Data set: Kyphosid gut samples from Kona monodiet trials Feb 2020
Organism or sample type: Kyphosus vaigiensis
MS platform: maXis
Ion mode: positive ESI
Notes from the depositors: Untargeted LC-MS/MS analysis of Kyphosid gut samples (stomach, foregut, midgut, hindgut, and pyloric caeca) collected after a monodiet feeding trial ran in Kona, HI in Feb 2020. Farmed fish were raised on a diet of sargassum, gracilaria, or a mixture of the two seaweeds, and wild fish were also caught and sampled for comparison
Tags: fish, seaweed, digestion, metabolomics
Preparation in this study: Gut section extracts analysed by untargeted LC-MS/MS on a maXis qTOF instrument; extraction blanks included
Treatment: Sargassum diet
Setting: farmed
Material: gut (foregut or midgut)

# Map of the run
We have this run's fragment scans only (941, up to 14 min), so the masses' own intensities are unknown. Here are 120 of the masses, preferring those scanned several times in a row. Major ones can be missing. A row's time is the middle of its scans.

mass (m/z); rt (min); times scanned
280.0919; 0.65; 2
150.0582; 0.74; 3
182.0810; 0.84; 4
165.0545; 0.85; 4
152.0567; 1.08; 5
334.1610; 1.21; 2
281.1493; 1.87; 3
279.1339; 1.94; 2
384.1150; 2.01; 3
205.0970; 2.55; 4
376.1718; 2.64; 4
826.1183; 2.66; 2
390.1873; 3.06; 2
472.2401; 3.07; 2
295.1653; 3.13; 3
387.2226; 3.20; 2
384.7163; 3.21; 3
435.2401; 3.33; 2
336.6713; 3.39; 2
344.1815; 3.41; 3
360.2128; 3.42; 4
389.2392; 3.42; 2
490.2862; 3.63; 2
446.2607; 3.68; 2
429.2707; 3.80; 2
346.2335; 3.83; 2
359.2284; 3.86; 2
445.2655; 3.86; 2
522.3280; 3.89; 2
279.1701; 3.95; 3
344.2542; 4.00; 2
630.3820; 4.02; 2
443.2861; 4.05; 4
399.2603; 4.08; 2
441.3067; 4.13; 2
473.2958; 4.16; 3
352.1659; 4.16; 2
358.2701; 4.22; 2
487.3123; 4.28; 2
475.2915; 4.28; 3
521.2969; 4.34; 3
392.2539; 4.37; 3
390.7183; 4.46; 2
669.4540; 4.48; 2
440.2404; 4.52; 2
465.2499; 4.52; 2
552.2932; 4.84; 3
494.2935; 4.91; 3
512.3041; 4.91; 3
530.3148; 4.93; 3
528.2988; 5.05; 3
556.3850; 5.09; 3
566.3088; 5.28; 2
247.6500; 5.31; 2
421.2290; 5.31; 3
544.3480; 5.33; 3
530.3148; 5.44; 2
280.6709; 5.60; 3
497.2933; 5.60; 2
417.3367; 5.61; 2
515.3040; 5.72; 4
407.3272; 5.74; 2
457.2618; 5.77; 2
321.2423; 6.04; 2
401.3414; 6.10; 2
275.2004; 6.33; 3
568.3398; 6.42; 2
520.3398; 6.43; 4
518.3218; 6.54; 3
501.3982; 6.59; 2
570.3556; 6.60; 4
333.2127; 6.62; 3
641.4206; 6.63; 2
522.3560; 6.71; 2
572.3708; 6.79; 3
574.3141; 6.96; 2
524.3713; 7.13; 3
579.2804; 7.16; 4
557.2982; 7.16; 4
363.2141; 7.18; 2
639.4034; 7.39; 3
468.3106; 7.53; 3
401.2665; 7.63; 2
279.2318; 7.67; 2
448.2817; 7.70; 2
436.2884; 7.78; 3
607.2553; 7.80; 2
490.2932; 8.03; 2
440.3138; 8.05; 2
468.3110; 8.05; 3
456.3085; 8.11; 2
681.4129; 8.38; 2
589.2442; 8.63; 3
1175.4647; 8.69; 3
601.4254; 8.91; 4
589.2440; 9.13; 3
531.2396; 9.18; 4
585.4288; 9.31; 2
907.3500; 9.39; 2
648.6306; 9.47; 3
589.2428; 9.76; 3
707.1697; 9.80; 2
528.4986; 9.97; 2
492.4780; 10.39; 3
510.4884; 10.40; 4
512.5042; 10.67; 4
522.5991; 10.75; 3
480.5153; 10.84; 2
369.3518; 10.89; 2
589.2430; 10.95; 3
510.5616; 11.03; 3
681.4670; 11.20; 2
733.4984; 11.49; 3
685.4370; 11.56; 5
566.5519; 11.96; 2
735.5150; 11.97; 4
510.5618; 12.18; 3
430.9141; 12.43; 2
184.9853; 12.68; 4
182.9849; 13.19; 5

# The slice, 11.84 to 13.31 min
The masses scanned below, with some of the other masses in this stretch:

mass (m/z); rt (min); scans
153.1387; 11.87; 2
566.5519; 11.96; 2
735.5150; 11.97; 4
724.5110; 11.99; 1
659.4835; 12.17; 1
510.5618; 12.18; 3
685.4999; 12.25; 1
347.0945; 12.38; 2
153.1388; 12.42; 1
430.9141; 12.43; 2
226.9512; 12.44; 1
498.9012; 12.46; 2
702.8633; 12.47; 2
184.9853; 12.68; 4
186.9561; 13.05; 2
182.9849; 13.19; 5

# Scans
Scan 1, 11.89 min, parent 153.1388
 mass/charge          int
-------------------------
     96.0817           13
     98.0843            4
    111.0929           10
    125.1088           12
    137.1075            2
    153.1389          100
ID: Ion formula C9H17N2+; adduct and structure open. This scan alone may not settle the call.

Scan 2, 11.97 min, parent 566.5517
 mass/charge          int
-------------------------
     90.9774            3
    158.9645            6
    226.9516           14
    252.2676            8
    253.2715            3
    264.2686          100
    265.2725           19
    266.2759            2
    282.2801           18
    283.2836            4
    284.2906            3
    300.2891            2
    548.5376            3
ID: Level 3: Cer 18:1;O2/18:0 | C36H71NO3 | [M+H]+.
Annotated peaks: m/z 282.2801 C18H36NO+; m/z 264.2686 C18H34N+

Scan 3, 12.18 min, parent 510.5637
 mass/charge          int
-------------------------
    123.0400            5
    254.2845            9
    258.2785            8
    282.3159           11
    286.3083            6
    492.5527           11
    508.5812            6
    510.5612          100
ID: Ion C34H72NO+, likely [M+H]+ of C34H71NO; structure open. Confidence 0.90. Class: Organonitrogen compounds.
Annotated peaks: m/z 510.5612 C34H72NO+ precursor; m/z 282.3159 C19H40N+; m/z 258.2785 C16H36NO+; m/z 254.2845 C17H36N+
Candidates for C34H71NO [M+H]+, with the chance of each: CCCCCCCCCCCCCCCCCC[NH+]([O-])CCCCCCCCCCCCCCCC (in silico) 0.19; N-ethyl-N-hexadecylhexadecan-1-amine oxide, CCCCCCCCCCCCCCCC[N+]([O-])(CC)CCCCCCCCCCCCCCCC 0.07; none of these 0.74

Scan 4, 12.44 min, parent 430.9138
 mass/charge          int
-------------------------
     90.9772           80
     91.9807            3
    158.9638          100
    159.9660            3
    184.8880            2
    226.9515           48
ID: Likely salt cluster ion. Confidence 0.84.

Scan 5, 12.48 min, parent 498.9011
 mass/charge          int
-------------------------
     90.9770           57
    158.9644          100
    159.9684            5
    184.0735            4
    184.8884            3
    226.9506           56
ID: Likely salt cluster ion. Confidence 0.96.

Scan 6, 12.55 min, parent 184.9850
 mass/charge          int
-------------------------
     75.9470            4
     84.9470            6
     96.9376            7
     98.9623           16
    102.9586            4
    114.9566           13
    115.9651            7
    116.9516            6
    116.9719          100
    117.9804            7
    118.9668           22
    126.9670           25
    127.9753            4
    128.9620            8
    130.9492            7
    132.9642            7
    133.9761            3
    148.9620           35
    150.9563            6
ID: Likely inorganic or metal-containing ion. Confidence 0.80.

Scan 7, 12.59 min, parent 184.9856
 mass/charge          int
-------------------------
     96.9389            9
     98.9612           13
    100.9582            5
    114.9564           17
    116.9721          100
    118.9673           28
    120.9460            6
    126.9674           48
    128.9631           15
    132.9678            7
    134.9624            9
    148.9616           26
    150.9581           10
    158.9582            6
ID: Likely inorganic or metal-containing ion. Confidence 0.80.

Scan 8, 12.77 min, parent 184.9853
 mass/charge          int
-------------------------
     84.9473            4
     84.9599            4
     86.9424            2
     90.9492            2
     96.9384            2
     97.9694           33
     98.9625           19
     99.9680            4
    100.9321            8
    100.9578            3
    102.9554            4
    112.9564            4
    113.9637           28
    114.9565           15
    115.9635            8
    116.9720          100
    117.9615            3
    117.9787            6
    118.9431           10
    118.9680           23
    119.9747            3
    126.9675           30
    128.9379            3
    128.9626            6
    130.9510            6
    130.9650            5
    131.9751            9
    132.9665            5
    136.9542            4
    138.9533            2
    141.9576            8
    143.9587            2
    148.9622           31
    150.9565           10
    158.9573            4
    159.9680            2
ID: Likely inorganic or metal-containing ion. Confidence 0.80.

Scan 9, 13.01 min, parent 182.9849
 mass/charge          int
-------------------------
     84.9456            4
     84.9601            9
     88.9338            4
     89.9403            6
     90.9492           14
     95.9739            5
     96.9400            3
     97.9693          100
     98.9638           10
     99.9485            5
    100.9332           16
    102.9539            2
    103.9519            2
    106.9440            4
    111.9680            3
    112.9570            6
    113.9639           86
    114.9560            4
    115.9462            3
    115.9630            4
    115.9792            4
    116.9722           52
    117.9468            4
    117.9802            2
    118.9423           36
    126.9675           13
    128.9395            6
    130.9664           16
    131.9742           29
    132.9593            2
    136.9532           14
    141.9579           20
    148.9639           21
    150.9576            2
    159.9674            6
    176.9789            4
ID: Likely inorganic or metal-containing ion. Confidence 0.80.

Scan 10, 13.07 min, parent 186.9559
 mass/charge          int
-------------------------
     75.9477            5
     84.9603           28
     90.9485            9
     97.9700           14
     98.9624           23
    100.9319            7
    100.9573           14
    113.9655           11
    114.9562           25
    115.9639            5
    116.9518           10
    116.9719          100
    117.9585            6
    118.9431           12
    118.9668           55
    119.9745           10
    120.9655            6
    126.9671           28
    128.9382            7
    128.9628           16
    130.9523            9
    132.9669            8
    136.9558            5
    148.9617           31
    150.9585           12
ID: Likely inorganic or metal-containing ion. Confidence 0.80.

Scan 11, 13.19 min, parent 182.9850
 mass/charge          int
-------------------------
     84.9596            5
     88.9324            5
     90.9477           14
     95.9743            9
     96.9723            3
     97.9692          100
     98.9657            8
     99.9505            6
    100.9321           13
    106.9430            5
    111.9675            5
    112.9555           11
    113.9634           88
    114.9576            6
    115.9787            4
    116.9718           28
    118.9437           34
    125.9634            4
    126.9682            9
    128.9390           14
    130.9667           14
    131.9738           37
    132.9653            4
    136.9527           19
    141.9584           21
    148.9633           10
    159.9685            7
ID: Likely inorganic or metal-containing ion. Confidence 0.80.

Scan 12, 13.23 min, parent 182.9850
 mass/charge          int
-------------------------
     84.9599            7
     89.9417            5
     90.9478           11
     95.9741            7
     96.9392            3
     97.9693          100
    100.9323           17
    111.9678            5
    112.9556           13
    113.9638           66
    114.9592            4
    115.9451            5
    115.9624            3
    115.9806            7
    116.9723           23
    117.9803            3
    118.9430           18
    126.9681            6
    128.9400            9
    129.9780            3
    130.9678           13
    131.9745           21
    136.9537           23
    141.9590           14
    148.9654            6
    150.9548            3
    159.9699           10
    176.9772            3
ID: Likely inorganic or metal-containing ion. Confidence 0.80.

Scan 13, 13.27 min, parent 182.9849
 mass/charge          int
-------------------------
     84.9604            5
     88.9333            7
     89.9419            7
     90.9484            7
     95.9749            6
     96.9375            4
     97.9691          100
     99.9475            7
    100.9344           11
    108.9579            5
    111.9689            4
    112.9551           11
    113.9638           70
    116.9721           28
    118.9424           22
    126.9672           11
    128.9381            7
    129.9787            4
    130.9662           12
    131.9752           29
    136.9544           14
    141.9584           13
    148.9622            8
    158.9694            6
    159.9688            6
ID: Likely inorganic or metal-containing ion. Confidence 0.80.

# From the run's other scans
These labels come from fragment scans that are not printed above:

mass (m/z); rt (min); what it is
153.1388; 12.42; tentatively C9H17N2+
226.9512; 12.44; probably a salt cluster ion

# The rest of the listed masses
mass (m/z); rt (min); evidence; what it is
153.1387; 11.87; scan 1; probably C9H17N2+
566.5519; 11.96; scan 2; Cer 18:1;O2/18:0, C36H71NO3 [M+H]+
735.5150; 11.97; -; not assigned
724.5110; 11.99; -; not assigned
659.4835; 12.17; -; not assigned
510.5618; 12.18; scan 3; probably C34H71NO [M+H]+
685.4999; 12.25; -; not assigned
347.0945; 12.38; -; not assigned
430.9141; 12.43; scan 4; probably a salt cluster ion
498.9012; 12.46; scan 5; probably a salt cluster ion
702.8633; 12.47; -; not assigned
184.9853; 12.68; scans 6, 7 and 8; probably an inorganic or metal-containing ion
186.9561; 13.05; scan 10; probably an inorganic or metal-containing ion
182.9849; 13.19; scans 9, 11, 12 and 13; probably an inorganic or metal-containing ion